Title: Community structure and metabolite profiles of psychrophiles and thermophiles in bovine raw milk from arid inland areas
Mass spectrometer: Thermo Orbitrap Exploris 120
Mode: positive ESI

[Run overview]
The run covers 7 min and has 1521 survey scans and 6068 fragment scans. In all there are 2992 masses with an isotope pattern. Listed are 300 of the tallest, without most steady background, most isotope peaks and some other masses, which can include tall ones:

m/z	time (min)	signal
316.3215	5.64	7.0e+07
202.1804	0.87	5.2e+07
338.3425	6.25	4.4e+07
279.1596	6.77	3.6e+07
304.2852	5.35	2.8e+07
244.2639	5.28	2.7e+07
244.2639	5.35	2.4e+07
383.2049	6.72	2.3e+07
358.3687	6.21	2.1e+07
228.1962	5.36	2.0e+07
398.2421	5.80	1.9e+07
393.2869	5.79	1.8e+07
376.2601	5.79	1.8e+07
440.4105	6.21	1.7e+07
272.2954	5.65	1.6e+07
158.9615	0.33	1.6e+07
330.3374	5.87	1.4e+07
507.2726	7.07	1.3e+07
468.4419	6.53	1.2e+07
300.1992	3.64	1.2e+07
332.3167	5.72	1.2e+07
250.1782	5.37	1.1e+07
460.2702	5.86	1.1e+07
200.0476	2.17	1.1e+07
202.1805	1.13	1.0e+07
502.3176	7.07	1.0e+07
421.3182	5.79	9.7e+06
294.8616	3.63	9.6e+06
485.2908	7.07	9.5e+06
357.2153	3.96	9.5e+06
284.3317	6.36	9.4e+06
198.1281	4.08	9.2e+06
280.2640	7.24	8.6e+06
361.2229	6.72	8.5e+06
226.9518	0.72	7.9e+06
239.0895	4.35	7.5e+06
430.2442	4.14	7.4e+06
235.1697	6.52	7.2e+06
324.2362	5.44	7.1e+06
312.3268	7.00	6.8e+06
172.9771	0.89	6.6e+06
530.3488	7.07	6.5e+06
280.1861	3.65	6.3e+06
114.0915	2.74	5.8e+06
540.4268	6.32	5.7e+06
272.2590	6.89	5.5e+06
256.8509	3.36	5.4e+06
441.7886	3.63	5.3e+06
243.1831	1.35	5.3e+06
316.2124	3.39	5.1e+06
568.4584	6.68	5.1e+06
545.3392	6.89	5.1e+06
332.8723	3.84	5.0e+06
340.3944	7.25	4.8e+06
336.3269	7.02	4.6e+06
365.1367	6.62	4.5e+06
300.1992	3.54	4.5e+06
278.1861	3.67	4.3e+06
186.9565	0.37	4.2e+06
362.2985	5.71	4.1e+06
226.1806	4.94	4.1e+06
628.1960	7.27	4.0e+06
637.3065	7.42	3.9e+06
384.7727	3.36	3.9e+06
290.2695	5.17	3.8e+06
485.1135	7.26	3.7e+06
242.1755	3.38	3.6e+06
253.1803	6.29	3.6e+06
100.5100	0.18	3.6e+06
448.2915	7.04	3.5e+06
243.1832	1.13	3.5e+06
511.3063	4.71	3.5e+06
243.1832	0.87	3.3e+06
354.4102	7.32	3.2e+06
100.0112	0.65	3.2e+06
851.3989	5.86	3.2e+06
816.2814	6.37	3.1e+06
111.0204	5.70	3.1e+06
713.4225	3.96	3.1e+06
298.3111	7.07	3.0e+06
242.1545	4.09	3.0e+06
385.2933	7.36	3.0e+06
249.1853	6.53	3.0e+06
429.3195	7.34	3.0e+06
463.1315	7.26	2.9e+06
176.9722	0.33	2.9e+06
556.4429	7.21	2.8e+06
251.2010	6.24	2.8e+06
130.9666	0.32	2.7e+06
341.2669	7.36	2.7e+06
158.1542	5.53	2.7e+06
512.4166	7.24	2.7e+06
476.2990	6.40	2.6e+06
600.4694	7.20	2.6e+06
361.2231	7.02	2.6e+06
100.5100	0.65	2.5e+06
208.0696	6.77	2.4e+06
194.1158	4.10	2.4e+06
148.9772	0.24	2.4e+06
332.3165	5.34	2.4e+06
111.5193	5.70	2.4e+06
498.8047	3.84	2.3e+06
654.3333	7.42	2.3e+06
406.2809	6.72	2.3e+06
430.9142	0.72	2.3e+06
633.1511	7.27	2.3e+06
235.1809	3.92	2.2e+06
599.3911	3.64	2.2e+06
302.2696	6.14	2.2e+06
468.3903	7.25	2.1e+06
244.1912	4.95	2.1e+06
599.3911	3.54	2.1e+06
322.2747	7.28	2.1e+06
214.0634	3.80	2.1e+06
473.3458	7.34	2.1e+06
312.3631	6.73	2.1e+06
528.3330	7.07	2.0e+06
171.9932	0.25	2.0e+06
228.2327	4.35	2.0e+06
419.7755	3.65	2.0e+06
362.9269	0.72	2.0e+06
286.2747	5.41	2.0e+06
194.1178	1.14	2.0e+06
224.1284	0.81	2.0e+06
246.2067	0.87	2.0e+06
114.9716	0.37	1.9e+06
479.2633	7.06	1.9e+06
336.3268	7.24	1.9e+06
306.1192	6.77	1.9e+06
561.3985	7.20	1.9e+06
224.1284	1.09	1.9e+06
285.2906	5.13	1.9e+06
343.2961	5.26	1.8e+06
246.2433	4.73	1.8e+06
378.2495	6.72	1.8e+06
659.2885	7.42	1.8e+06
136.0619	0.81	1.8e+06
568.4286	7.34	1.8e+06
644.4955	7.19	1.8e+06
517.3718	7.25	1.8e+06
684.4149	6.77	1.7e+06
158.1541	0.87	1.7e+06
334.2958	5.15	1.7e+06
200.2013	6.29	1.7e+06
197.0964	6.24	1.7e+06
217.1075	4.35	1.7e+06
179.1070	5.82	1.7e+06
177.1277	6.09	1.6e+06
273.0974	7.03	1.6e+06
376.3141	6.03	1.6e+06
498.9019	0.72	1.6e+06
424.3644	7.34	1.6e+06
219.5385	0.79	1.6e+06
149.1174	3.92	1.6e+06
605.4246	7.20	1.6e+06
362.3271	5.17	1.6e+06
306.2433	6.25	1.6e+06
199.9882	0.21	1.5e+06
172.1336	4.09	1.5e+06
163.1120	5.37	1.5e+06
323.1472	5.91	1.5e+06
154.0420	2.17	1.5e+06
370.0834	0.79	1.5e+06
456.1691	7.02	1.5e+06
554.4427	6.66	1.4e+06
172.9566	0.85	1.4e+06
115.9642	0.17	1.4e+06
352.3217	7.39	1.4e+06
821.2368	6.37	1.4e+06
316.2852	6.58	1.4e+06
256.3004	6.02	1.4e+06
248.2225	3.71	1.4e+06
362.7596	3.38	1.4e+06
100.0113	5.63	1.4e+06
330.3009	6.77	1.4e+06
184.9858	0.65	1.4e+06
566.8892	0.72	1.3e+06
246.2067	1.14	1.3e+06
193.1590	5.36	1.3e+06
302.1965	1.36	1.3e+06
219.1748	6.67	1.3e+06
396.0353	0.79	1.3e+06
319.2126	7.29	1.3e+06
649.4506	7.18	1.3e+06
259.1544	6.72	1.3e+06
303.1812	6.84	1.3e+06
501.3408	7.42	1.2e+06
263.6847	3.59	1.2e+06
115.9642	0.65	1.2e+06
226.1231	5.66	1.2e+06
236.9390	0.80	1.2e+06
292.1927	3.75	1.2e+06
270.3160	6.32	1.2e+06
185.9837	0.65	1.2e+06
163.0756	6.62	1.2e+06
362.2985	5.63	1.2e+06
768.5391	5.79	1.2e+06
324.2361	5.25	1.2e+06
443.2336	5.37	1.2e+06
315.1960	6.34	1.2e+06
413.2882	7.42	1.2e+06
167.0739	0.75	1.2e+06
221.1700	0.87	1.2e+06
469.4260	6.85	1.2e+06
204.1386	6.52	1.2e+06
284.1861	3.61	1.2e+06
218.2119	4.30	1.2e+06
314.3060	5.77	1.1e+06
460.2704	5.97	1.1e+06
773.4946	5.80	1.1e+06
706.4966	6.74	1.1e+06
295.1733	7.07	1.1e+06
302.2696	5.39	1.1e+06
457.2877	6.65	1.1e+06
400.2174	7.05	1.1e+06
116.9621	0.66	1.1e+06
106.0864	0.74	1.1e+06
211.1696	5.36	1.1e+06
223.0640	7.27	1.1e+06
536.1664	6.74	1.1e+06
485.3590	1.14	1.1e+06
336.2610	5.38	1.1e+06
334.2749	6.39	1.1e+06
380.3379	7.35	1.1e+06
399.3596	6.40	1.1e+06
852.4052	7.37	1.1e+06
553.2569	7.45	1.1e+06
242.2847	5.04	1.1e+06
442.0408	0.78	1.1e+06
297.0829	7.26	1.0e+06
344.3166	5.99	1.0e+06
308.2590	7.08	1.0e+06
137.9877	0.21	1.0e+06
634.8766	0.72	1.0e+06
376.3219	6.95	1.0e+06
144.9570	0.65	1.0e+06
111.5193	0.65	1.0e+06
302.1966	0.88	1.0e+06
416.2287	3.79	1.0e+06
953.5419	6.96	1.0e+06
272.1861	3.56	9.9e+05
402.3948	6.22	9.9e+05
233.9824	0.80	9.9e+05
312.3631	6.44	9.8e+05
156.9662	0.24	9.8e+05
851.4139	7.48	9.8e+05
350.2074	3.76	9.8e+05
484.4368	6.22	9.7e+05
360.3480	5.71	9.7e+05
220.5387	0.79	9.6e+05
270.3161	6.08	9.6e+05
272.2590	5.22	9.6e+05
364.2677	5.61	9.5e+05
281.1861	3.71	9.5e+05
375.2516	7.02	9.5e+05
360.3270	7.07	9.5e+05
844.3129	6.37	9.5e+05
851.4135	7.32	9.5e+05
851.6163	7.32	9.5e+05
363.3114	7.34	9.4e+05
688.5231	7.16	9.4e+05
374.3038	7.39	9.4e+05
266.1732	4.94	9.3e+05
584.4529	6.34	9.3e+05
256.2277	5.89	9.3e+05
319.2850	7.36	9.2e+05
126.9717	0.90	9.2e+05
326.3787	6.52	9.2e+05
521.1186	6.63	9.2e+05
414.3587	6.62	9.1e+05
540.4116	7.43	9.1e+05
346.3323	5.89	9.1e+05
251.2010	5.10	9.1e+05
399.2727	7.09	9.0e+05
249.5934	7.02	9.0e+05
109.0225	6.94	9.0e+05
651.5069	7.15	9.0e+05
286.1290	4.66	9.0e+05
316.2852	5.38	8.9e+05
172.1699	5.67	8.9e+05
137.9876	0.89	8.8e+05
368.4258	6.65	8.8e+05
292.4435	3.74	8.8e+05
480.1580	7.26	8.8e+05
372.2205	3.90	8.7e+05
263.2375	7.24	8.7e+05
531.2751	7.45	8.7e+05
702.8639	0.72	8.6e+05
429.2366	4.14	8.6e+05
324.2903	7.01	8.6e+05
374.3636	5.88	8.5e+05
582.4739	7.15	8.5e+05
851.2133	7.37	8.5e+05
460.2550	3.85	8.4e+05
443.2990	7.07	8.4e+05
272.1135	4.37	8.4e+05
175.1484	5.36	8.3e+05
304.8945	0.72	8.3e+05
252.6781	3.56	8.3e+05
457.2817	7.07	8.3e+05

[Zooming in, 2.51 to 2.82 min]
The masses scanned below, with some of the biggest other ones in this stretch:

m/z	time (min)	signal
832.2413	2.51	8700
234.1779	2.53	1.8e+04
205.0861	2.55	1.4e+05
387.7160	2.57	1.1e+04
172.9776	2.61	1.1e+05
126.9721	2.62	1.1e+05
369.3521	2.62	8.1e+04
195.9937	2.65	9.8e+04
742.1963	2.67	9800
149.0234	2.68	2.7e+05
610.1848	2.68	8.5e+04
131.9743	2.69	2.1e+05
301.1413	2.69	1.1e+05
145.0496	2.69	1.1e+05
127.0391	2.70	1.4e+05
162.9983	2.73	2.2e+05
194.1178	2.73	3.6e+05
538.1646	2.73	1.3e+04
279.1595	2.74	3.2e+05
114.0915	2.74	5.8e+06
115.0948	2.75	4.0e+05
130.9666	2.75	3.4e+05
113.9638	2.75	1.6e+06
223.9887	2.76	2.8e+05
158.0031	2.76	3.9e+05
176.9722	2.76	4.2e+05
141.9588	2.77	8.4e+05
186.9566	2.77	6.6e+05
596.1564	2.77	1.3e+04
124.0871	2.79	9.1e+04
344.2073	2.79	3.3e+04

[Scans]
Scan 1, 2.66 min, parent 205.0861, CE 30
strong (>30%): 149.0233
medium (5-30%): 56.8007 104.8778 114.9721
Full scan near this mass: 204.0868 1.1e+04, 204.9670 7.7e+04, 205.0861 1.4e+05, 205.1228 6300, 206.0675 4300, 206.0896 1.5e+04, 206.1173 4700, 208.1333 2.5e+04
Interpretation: Composition C12H13O3+; not identified further. Estimated probability 0.95.
Annotated peaks:
m/z 149.0233 C8H5O3+
Ranked candidates for C12H14O4 [M+H-H2O]+:
Monobutyl phthalate, CCCCOC(=O)c1ccccc1C(=O)O 14%
something else 86%

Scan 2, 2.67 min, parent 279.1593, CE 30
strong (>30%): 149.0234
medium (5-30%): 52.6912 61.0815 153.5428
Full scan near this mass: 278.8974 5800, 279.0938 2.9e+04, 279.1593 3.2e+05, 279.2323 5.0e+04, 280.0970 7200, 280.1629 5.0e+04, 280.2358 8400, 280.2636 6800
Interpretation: C16H23O4+; most likely C16H22O4 as [M+H]+. No structure assigned. Estimated probability 0.89. Class: Benzene and substituted derivatives. This scan alone may not settle the call.
Annotated peaks:
m/z 149.0234 C8H5O3+

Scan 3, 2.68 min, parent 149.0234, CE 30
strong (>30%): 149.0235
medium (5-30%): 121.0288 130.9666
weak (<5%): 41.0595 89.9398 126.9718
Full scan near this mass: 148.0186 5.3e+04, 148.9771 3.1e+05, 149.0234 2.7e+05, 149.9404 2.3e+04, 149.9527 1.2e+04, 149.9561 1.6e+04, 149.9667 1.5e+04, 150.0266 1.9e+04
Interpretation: Best ion formula, uncertain: C8H5O3+. The spectrum may be mixed.

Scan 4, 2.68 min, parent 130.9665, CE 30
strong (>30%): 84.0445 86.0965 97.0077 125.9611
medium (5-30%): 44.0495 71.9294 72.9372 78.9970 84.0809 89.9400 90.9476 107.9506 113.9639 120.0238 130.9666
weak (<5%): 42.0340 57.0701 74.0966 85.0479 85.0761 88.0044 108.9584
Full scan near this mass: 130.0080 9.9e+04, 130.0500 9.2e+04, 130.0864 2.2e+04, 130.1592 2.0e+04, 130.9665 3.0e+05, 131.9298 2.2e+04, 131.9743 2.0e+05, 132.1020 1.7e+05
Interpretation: No formula scored well. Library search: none.

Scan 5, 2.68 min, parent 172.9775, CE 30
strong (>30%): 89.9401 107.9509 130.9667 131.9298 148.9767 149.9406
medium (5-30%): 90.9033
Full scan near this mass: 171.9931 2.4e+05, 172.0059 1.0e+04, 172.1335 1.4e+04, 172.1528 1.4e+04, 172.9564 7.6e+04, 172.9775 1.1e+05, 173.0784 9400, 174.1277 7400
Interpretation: Likely inorganic or metal-containing ion. Estimated probability 0.80.

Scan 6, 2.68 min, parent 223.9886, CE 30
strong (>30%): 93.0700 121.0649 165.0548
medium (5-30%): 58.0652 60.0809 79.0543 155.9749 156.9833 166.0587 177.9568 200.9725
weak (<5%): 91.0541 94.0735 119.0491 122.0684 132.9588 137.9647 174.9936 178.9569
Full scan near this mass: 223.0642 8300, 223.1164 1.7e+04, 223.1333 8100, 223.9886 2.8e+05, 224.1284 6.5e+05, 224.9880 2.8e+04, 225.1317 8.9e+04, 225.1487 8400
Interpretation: No formula scored well. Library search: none. The spectrum may be mixed.

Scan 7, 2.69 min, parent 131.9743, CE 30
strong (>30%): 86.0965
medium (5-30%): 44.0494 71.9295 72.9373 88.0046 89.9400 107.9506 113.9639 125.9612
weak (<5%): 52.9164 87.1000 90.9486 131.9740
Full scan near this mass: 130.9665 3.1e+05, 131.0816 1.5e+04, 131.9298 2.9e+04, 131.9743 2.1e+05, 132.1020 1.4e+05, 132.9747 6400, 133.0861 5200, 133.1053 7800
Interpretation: Probably not a sample metabolite as such: iron adduct ion, FeC2H6NO2+. This scan alone may not settle the call. Estimated probability 0.95.

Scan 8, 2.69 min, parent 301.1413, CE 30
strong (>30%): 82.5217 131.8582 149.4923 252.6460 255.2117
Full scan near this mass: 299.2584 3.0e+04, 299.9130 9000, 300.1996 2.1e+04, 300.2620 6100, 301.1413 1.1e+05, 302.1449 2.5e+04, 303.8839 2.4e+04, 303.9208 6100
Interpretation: Composition C16H22NaO4+; not identified further. Another ion of the same compound would help confirm this. Much of the strong signal is not assigned to this ion.

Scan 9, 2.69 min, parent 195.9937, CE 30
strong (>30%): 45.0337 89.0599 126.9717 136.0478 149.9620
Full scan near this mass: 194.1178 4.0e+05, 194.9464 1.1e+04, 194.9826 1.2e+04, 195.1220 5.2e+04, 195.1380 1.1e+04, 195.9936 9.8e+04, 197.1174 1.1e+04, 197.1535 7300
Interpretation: Likely inorganic or metal-containing ion. This scan alone may not settle the call. Estimated probability 0.78.

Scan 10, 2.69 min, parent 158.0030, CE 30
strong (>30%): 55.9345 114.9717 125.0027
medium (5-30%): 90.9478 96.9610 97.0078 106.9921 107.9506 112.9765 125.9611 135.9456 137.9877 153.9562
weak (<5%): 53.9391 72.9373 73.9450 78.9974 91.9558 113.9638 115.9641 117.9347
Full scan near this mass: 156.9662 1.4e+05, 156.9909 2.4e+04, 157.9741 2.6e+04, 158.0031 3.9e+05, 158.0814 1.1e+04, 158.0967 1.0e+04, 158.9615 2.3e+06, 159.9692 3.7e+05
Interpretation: Likely inorganic or metal-containing ion. Estimated probability 0.80.

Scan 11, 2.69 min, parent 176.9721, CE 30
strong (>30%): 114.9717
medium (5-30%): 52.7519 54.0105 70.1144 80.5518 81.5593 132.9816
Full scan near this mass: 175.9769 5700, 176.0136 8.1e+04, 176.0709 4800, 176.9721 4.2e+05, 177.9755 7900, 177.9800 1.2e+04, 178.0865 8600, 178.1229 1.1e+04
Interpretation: Likely inorganic or metal-containing ion. This scan alone may not settle the call. Estimated probability 0.78.

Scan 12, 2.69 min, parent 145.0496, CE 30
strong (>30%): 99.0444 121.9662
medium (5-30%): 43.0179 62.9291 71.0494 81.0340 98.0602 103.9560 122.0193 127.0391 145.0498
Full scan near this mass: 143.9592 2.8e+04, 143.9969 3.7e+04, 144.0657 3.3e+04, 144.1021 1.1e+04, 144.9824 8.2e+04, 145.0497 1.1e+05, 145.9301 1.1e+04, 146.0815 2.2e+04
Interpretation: Composition C6H9O4+; not identified further. Much of the strong signal is not assigned to this ion.

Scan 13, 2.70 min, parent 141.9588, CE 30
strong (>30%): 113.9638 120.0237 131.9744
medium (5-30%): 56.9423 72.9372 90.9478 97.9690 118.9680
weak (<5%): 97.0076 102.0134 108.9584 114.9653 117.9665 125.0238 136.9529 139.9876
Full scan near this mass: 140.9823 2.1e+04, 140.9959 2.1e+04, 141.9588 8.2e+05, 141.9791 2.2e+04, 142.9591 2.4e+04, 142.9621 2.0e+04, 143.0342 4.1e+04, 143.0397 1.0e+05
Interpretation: Likely inorganic or metal-containing ion. Estimated probability 0.80.

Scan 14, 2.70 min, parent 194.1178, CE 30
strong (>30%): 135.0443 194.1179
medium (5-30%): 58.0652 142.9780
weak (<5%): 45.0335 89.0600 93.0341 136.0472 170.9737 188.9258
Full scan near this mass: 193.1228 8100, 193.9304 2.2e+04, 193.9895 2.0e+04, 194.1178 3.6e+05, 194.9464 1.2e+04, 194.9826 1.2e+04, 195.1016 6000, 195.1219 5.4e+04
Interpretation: [M]+ of C11H16NO2; best candidate, uncertain: (4-carboxyphenyl)methyl-trimethylazanium, C[N+](C)(C)Cc1ccc(C(=O)O)cc1. Estimated probability 0.55.
Annotated peaks:
m/z 45.0335 C2H5O+
m/z 58.0652 C3H8N+
m/z 93.0341 C6H5O+
m/z 135.0443 C8H7O2+
m/z 194.1179 C11H16NO2+ precursor
Ranked candidates for C11H16NO2 [M]+:
(4-carboxyphenyl)methyl-trimethylazanium, C[N+](C)(C)Cc1ccc(C(=O)O)cc1 55%
(3-carboxyphenyl)methyl-trimethylazanium, C[N+](C)(C)Cc1cccc(C(=O)O)c1 6%
something else 39%

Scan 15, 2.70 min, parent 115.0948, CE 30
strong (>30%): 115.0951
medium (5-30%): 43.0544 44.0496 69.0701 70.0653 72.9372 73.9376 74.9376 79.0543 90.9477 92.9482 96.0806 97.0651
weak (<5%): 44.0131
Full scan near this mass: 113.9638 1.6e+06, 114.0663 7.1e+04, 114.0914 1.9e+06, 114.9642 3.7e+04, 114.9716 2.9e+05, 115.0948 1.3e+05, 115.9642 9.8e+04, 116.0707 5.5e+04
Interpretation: Best ion formula, uncertain: C6H12NO+. What was isolated is the M+1 isotope of that ion. Estimated probability 0.70. The spectrum may be mixed.

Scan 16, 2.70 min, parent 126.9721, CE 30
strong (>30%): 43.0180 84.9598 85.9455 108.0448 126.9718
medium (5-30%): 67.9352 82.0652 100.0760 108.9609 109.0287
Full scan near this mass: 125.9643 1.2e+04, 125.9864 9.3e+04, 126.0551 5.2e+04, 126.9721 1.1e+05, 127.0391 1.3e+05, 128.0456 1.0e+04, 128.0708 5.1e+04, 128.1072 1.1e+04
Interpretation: Likely inorganic or metal-containing ion. Estimated probability 0.80. The spectrum may be mixed.

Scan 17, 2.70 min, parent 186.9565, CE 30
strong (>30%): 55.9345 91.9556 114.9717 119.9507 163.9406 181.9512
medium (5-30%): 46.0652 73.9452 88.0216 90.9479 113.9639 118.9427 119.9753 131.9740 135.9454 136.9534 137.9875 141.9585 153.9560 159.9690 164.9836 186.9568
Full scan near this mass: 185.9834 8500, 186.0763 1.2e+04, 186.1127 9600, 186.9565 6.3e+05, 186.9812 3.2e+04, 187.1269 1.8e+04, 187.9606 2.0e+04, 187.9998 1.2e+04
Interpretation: Likely inorganic or metal-containing ion. Estimated probability 0.80.

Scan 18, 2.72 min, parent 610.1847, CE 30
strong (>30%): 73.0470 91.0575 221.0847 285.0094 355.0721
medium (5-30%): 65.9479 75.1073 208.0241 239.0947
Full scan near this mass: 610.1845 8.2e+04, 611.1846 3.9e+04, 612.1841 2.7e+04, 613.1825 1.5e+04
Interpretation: Likely siloxane background ion. Estimated probability 0.95.

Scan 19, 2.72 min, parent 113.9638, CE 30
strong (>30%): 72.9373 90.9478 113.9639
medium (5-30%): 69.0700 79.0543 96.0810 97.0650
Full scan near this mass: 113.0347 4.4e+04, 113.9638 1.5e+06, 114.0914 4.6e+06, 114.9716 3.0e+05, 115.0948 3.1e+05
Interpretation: Probably not a sample metabolite as such: iron adduct ion, FeC2H4NO+. Estimated probability 0.97. The spectrum may be mixed.

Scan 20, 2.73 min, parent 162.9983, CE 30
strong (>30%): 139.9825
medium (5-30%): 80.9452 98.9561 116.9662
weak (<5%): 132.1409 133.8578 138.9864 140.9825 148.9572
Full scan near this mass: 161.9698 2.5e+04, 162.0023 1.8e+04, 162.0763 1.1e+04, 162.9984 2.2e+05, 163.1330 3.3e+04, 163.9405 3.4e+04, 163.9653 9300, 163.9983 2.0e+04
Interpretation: Likely inorganic or metal-containing ion. Estimated probability 0.80.

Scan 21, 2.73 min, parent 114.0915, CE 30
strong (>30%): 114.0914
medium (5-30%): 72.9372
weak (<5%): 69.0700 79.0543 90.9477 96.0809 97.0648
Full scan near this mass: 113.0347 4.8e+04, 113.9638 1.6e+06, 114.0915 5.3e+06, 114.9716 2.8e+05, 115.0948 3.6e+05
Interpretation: C6H12NO+; most likely C6H11NO as [M+H]+. No structure assigned.

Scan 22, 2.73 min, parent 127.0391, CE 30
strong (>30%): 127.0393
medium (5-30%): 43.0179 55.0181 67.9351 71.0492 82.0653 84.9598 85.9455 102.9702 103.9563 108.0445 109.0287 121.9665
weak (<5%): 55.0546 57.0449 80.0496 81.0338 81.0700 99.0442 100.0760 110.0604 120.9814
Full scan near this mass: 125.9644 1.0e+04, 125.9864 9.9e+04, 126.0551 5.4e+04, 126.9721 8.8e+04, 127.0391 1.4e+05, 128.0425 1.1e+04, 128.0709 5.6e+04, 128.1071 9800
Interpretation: Composition C6H7O3+; not identified further.

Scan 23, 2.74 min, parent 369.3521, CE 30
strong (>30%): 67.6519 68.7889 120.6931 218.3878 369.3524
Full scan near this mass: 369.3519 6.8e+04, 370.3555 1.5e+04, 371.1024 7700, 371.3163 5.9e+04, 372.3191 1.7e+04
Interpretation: Composition C27H45+; not identified further. This scan alone may not settle the call. Much of the strong signal is not assigned to this ion.

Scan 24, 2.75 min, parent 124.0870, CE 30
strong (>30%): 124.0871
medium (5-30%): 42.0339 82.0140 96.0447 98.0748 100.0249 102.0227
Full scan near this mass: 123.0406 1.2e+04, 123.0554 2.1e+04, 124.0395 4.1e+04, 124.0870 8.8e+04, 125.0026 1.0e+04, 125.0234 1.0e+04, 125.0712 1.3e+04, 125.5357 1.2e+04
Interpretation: Best ion formula, uncertain: C6H10N3+.

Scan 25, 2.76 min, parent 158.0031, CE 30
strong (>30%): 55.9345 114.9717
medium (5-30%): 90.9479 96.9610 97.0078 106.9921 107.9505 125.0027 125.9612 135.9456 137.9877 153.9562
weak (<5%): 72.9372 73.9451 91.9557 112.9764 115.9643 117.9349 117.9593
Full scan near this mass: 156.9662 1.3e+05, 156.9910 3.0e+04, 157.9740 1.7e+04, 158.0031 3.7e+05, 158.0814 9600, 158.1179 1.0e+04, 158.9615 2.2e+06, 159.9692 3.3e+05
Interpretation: Likely inorganic or metal-containing ion. Estimated probability 0.80.

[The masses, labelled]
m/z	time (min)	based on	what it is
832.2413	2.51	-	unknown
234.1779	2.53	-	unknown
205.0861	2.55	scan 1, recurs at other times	C12H13O3+ (perhaps background, or a peak's tail)
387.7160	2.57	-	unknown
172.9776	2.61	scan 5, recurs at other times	probably an inorganic or metal-containing ion (perhaps background, or a peak's tail)
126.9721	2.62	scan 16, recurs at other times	probably an inorganic or metal-containing ion (perhaps background, or a peak's tail)
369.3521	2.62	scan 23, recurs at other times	probably C27H45+ (the spectrum may be mixed) (perhaps background, or a peak's tail)
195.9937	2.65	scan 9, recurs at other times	probably an inorganic or metal-containing ion (perhaps background, or a peak's tail)
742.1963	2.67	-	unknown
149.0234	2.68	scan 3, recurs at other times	tentatively C8H5O3+ (the spectrum may be mixed) (perhaps background, or a peak's tail)
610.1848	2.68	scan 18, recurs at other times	probably a siloxane background ion (perhaps background, or a peak's tail)
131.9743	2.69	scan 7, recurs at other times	probably an iron adduct ion (perhaps background, or a peak's tail)
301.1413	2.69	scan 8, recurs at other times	probably C16H22NaO4+ (the spectrum may be mixed) (perhaps background, or a peak's tail)
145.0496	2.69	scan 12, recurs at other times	probably C6H9O4+ (the spectrum may be mixed) (perhaps background, or a peak's tail)
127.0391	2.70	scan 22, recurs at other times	probably C6H7O3+ (perhaps background, or a peak's tail)
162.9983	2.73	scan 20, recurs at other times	probably an inorganic or metal-containing ion (perhaps background, or a peak's tail)
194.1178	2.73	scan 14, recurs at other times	tentatively (4-carboxyphenyl)methyl-trimethylazanium, C11H16NO2 [M]+, usually a lab contaminant (perhaps background, or a peak's tail)
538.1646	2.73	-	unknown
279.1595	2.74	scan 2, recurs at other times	probably C16H22O4 [M+H]+ (perhaps background, or a peak's tail)
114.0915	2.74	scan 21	probably C6H11NO [M+H]+
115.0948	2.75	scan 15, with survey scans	probably an isotope peak of 114.0915
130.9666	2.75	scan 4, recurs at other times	unknown (perhaps background, or a peak's tail)
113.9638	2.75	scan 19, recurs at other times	probably an iron adduct ion (perhaps background, or a peak's tail)
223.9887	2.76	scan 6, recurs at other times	unknown (perhaps background, or a peak's tail)
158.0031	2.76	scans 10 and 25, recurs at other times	probably an inorganic or metal-containing ion (perhaps background, or a peak's tail)
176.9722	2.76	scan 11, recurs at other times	probably an inorganic or metal-containing ion (perhaps background, or a peak's tail)
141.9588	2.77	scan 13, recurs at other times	probably an inorganic or metal-containing ion (perhaps background, or a peak's tail)
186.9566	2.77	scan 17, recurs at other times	probably an inorganic or metal-containing ion (perhaps background, or a peak's tail)
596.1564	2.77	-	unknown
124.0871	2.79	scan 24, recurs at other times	tentatively C6H10N3+ (perhaps background, or a peak's tail)
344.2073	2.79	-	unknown